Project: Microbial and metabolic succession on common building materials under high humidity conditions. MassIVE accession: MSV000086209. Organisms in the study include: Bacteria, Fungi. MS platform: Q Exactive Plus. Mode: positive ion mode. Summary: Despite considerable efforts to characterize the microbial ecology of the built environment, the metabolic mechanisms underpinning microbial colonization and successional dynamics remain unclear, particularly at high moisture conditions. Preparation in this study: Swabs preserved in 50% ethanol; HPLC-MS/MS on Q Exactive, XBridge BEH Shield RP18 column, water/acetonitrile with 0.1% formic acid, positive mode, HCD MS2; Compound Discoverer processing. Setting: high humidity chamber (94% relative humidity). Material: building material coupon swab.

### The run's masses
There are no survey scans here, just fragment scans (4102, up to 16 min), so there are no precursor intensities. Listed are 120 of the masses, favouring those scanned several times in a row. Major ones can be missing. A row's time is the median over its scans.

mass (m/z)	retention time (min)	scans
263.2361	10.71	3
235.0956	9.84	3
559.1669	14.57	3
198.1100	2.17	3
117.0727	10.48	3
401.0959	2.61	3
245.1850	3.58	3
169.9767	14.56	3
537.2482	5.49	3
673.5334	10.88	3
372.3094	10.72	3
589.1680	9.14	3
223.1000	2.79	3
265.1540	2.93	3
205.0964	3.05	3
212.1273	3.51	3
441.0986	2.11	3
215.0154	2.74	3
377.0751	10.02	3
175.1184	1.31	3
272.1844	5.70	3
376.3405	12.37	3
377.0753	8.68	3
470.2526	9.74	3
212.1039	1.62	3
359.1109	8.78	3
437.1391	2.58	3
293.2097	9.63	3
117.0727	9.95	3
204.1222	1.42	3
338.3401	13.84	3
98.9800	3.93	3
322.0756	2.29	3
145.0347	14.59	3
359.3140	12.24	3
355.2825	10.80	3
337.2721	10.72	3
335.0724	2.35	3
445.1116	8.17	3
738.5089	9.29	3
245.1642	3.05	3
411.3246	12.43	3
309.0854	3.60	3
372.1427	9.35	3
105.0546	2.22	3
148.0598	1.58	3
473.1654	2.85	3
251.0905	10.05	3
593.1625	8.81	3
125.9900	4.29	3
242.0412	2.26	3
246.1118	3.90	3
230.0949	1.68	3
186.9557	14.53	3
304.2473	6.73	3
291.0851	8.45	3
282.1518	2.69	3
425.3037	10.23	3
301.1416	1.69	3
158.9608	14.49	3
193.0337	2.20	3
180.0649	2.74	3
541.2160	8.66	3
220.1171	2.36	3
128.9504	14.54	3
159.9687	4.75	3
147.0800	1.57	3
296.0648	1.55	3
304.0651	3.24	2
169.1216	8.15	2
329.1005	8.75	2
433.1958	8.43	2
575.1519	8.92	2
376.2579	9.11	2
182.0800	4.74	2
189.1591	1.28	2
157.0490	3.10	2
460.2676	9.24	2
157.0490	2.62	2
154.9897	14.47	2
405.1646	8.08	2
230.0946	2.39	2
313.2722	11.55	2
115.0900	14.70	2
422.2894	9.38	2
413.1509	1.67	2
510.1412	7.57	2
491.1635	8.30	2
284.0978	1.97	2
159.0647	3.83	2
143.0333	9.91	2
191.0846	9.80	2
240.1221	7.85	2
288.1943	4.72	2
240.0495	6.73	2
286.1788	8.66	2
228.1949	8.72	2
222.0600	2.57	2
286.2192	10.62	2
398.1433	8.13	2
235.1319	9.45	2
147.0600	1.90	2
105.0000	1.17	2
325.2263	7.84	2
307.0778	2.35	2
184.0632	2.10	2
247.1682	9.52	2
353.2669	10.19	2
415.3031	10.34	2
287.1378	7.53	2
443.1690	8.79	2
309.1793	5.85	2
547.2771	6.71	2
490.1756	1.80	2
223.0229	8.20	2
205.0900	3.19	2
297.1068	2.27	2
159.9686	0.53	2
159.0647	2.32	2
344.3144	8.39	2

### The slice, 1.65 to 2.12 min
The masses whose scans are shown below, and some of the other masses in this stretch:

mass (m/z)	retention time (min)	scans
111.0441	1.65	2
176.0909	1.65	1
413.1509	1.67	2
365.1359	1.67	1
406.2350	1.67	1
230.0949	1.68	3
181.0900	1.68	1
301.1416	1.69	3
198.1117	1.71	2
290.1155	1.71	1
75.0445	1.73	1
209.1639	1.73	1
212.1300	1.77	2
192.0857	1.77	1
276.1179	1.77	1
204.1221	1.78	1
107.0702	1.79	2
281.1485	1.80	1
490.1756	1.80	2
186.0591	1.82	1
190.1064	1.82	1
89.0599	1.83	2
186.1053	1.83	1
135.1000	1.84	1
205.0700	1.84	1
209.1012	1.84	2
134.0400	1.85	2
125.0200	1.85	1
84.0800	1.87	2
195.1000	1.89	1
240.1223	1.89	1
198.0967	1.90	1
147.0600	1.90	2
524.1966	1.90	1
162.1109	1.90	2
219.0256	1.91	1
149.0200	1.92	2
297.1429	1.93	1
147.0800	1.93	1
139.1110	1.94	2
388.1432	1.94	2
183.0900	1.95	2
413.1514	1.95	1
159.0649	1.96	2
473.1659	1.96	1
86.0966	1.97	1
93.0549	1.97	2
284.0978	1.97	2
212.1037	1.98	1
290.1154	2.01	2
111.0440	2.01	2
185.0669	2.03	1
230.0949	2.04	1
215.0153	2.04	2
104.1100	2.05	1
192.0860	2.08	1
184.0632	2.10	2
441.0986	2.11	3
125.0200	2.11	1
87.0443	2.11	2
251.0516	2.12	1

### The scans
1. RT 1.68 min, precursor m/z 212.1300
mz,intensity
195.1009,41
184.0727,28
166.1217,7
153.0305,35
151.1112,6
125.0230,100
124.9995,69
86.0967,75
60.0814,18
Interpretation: Low-mass fragments fit 86.0967 C5H12N+, 60.0814 C3H10N+. No formula scored well. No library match.

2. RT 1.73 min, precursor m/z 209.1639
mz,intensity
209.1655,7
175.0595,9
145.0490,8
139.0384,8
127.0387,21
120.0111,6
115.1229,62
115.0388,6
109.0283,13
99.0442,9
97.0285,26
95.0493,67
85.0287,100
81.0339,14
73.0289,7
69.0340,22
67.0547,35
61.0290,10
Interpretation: Ion C12H21N2O+, likely [M+H]+ of C12H20N2O; structure open. Estimated probability 0.94.
Candidates for C12H20N2O [M+H]+, with the chance of each: 1-[(2R,5S)-2,5-dimethylpiperazin-1-yl]hexa-2,4-dien-1-one, CC=CC=CC(=O)N1CC(C)NCC1C (0.09) | 1-(2,6-dimethylpiperazin-1-yl)hexa-2,4-dien-1-one, CC=CC=CC(=O)N1C(C)CNCC1C (0.08) | something else (0.83)
Annotated peaks: 67.0547 C5H7+ | 69.0340 C4H5O+ | 81.0339 C5H5O+ | 95.0493 C6H7O+ | 115.1229 C6H15N2+ | 209.1655 precursor

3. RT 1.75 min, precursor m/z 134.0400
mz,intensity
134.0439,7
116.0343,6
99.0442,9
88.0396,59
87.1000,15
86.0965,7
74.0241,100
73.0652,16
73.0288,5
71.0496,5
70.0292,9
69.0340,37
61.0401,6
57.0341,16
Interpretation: Low-mass fragments fit 73.0652 C4H9O+, 70.0292 C3H4NO+, 57.0341 C3H5O+. No formula scored well. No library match.

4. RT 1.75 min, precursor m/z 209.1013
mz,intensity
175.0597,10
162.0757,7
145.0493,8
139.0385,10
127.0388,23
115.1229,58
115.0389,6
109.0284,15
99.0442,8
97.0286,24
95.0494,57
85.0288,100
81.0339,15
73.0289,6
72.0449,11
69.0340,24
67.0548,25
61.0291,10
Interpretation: Ion C8H17O6+, likely [M+H]+ of C8H16O6; structure open. Estimated probability 0.88.
Annotated peaks: 61.0291 C2H5O2+ | 67.0548 C5H7+ | 69.0340 C4H5O+ | 73.0289 C3H5O2+ | 81.0339 C5H5O+ | 85.0288 C4H5O2+ | 95.0494 C6H7O+ | 97.0286 C5H5O2+ | 99.0442 C5H7O2+ | 109.0284 C6H5O2+ | 115.0389 C5H7O3+ | 127.0388 C6H7O3+ | 139.0385 C7H7O3+ | 145.0493 C6H9O4+ | 175.0597 C7H11O5+

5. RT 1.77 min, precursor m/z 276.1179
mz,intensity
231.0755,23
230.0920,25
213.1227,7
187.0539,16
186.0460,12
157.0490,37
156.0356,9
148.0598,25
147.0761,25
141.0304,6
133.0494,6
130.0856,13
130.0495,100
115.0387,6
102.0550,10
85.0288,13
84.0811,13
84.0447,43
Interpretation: Ion formula C10H18N3O6+; adduct and structure open. Estimated probability 1.00.
Annotated peaks: 84.0447 C4H6NO+ | 84.0811 C5H10N+ | 85.0288 C4H5O2+ | 102.0550 C4H8NO2+ | 115.0387 C5H7O3+ | 130.0495 C5H8NO3+ | 130.0856 C6H12NO2+ | 133.0494 C5H9O4+ | 147.0761 C5H11N2O3+ | 148.0598 C5H10NO4+ | 157.0490 C7H9O4+

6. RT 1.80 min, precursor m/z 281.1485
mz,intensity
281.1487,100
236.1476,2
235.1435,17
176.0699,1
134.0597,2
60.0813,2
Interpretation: Ion formula probably C14H21N2O4+. Estimated probability 0.90. Likely class: Carboxylic acids and derivatives.
Annotated peaks: 60.0813 C3H10N+ | 134.0597 C8H8NO+ | 176.0699 C10H10NO2+ | 235.1435 C13H19N2O2+ | 281.1487 precursor

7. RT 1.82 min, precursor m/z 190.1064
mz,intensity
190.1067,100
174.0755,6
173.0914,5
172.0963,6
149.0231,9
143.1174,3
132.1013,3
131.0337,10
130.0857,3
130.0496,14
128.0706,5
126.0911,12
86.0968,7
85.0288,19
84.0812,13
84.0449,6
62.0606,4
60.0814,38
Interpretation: Ion formula C8H16NO4+; adduct and structure open. Estimated probability 0.99.
Annotated peaks: 60.0814 C3H10N+ | 62.0606 C2H8NO+ | 84.0449 C4H6NO+ | 84.0812 C5H10N+ | 85.0288 C4H5O2+ | 86.0968 C5H12N+ | 126.0911 C7H12NO+ | 128.0706 C6H10NO2+ | 130.0496 C5H8NO3+ | 130.0857 C6H12NO2+ | 131.0337 C5H7O4+ | 132.1013 C6H14NO2+ | 172.0963 C8H14NO3+ | 174.0755 C7H12NO4+ | 190.1067 precursor

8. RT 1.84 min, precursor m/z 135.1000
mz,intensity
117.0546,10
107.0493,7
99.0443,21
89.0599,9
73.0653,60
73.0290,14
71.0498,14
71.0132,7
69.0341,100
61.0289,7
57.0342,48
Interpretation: Low-mass fragments fit 89.0599 C4H9O2+, 61.0289 C2H5O2+. No formula scored well. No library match.

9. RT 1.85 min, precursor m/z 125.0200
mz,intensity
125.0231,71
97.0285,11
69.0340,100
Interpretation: Low-mass fragments fit 69.0340 C4H5O+. No formula scored well. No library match.

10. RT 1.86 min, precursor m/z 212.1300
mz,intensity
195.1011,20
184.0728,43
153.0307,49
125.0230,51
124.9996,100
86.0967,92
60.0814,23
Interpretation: Low-mass fragments fit 86.0967 C5H12N+, 60.0814 C3H10N+. No formula scored well. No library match.

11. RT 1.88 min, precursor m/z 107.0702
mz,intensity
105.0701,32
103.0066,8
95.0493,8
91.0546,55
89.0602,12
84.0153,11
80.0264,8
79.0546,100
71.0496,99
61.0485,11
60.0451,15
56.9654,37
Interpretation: Ion formula C4H11O3+; adduct and structure open. Much of the strong signal is not assigned to this ion.

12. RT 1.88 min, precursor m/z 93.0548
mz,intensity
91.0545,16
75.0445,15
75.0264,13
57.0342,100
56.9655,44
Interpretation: Tentatively Glycerol, OCC(O)CO (C3H8O3, [M+H]+). This scan alone may not settle the call. Estimated probability 0.60.
Candidates for C3H8O3 [M+H]+, with the chance of each: Glycerol, OCC(O)CO (0.60) | propane-1,1,2-triol, CC(O)C(O)O (0.07) | propane-1,2,2-triol, CC(O)(O)CO (0.03) | something else (0.30)
Annotated peaks: 57.0342 C3H5O+ | 75.0445 C3H7O2+

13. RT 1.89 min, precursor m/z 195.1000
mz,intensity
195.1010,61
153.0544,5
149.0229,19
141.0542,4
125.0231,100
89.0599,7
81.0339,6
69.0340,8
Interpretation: Ion formula C11H15O3+; adduct and structure open. Estimated probability 1.00.
Annotated peaks: 69.0340 C4H5O+ | 81.0339 C5H5O+ | 125.0231 C6H5O3+ | 141.0542 C7H9O3+ | 153.0544 C8H9O3+ | 195.1010 precursor

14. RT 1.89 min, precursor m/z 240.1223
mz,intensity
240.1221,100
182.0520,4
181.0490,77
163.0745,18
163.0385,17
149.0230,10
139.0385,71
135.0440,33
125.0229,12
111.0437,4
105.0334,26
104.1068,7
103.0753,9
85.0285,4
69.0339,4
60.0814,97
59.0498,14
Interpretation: Ion formula C12H18NO4+; adduct and structure open. Estimated probability 1.00.
Candidates for C12H17NO4 [M]+, with the chance of each: 3-(3,4-dihydroxyphenyl)-2-(trimethylazaniumyl)propanoate, C[N+](C)(C)C(Cc1ccc(O)c(O)c1)C(=O)[O-] (0.40) | something else (0.60)
Annotated peaks: 59.0498 C3H7O+ | 60.0814 C3H10N+ | 69.0339 C4H5O+ | 85.0285 C4H5O2+ | 103.0753 C5H11O2+ | 104.1068 C5H14NO+ | 105.0334 C7H5O+ | 111.0437 C6H7O2+ | 125.0229 C6H5O3+ | 135.0440 C8H7O2+ | 139.0385 C7H7O3+ | 163.0385 C9H7O3+ | 163.0745 C10H11O2+ | 181.0490 C9H9O4+ | 240.1221 precursor

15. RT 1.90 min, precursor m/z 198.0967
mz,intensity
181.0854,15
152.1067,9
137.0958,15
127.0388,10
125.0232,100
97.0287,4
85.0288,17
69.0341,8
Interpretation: Ion formula probably C6H16NO6+. Much of the strong signal is not assigned to this ion.

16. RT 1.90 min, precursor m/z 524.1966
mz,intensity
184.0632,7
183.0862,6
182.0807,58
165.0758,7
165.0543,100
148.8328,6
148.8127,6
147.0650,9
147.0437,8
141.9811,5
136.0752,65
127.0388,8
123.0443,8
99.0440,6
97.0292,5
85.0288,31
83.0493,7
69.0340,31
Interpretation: Low-mass fragments fit 127.0388 C6H7O3+, 123.0443 C7H7O2+, 99.0440 C5H7O2+, 85.0288 C4H5O2+, 83.0493 C5H7O+, 69.0340 C4H5O+. No formula scored well. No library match. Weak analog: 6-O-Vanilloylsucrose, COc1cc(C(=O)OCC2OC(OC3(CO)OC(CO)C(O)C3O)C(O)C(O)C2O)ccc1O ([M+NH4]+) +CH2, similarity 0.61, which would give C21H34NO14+.

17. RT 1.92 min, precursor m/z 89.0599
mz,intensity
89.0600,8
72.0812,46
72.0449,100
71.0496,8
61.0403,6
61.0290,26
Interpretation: Ion formula C4H9O2+; adduct and structure open. This scan alone may not settle the call. Much of the strong signal is not assigned to this ion.

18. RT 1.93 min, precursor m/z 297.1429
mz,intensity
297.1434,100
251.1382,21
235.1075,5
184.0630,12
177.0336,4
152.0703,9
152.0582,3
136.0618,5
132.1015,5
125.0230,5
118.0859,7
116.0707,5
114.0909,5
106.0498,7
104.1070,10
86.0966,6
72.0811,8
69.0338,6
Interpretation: Ion formula probably C14H21N2O5+. Estimated probability 0.63.
Annotated peaks: 69.0338 C4H5O+ | 72.0811 C4H10N+ | 86.0966 C5H12N+ | 104.1070 C5H14NO+ | 106.0498 C3H8NO3+ | 114.0909 C6H12NO+ | 116.0707 C5H10NO2+ | 118.0859 C5H12NO2+ | 125.0230 C6H5O3+ | 132.1015 C6H14NO2+ | 152.0582 C7H8N2O2+• | 152.0703 C8H10NO2+ | 184.0630 C11H8N2O+• | 235.1075 C12H15N2O3+ | 251.1382 C13H19N2O3+ | 297.1434 precursor

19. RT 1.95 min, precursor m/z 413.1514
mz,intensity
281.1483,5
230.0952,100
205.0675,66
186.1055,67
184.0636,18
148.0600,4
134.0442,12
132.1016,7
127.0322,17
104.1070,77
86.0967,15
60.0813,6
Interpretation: Ion formula probably C16H26N2NaO9+. Another ion of the same compound would help confirm this. Estimated probability 0.52.
Annotated peaks: 60.0813 C3H10N+ | 86.0967 C5H12N+ | 104.1070 C5H14NO+ | 132.1016 C6H14NO2+ | 134.0442 C4H8NO4+ | 148.0600 C5H10NO4+ | 184.0636 C11H8N2O+• | 205.0675 C6H14NaO6+ | 281.1483 C14H21N2O4+

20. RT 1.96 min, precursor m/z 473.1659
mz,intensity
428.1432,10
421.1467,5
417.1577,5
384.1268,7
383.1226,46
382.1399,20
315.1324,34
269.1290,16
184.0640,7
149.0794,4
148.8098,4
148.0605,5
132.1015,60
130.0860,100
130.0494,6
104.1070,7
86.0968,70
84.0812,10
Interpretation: Low-mass fragments fit 130.0860 C6H12NO2+, 130.0494 C5H8NO3+, 104.1070 C5H14NO+, 86.0968 C5H12N+, 84.0812 C5H10N+. No formula scored well. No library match.

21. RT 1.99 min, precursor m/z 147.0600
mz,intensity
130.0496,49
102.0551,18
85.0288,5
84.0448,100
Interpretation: Low-mass fragments fit 84.0448 C4H6NO+. No formula scored well. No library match.

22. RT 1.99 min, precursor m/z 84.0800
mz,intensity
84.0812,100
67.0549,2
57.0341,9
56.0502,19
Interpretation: Ion formula probably C5H10N+. This scan alone may not settle the call. Estimated probability 0.89.
Candidates for C5H9N [M+H]+, with the chance of each: Pentanenitrile, CCCCC#N (0.25) | 2-methyl-3-methylideneazetidine, C=C1CNC1C (0.03) | something else (0.72)
Annotated peaks: 56.0502 C3H6N+ | 67.0549 C5H7+ | 84.0812 precursor

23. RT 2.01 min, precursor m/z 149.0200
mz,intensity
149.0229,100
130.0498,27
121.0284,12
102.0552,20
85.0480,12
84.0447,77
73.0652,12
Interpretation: No formula scored well. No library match.

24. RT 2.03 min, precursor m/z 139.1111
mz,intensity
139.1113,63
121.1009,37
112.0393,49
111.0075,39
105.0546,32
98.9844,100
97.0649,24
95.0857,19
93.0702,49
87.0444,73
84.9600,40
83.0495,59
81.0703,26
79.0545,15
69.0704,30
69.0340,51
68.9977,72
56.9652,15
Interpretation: Ion C9H15O+, likely [M+H]+ of C9H14O; structure open. Much of the strong signal is not assigned to this ion.

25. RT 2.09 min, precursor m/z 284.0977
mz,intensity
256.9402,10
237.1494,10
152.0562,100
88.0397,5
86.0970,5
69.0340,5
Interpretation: Ion C10H14N5O5+, likely [M+H]+ of C10H13N5O5; structure open. Estimated probability 0.88.
Candidates for C10H13N5O5 [M+H]+, with the chance of each: Crotonoside, Nc1nc(O)nc2c1ncn2C1OC(CO)C(O)C1O (0.16) | Nc1c2ncn(C3OC(CO)C(O)C3O)c2nc[n+]1[O-] (0.04) | something else (0.80)
Annotated peaks: 69.0340 C4H5O+ | 88.0397 C3H6NO2+ | 152.0562 C5H6N5O+

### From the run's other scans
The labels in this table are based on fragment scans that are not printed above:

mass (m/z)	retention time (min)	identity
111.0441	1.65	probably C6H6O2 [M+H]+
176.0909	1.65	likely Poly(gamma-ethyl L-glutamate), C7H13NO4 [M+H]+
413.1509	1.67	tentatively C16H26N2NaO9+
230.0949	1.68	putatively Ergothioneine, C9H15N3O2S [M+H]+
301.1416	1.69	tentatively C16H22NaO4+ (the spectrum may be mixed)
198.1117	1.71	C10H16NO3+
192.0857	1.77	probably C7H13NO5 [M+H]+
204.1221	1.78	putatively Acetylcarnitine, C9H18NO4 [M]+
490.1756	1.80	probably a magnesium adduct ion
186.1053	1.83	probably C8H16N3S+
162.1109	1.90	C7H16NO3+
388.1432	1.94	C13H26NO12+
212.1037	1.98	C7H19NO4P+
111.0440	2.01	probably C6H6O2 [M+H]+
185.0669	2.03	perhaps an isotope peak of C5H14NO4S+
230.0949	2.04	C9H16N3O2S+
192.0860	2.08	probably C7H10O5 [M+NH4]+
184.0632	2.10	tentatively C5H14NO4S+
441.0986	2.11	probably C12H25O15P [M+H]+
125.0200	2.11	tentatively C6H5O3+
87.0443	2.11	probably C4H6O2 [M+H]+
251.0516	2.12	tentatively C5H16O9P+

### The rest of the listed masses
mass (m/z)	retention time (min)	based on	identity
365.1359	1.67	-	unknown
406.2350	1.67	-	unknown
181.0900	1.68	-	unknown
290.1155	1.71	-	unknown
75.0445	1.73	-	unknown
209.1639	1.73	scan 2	probably C12H20N2O [M+H]+
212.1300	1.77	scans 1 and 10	unknown
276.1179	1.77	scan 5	C10H18N3O6+
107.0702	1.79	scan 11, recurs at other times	probably C4H11O3+ (the spectrum may be mixed) (perhaps background, or a peak's tail)
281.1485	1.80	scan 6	tentatively C14H21N2O4+
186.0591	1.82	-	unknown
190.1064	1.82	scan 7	C8H16NO4+
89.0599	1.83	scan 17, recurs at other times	probably C4H9O2+ (the spectrum may be mixed) (perhaps background, or a peak's tail)
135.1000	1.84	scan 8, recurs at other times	unknown (perhaps background, or a peak's tail)
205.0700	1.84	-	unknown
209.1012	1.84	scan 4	probably C8H16O6 [M+H]+
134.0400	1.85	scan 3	unknown
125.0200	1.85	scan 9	unknown
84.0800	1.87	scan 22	tentatively C5H10N+
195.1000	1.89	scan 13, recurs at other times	C11H15O3+ (perhaps background, or a peak's tail)
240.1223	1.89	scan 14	C12H18NO4+
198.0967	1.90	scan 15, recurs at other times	tentatively C6H16NO6+ (the spectrum may be mixed) (perhaps background, or a peak's tail)
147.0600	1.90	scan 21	unknown
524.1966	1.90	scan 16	unknown
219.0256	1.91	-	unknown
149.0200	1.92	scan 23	unknown
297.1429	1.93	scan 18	tentatively C14H21N2O5+
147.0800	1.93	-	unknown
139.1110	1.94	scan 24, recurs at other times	probably C9H14O [M+H]+ (the spectrum may be mixed) (perhaps background, or a peak's tail)
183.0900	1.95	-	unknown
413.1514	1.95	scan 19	tentatively C16H26N2NaO9+
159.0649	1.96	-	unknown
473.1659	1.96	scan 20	unknown
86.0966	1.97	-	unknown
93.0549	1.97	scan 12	tentatively Glycerol, C3H8O3 [M+H]+
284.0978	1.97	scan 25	probably C10H13N5O5 [M+H]+
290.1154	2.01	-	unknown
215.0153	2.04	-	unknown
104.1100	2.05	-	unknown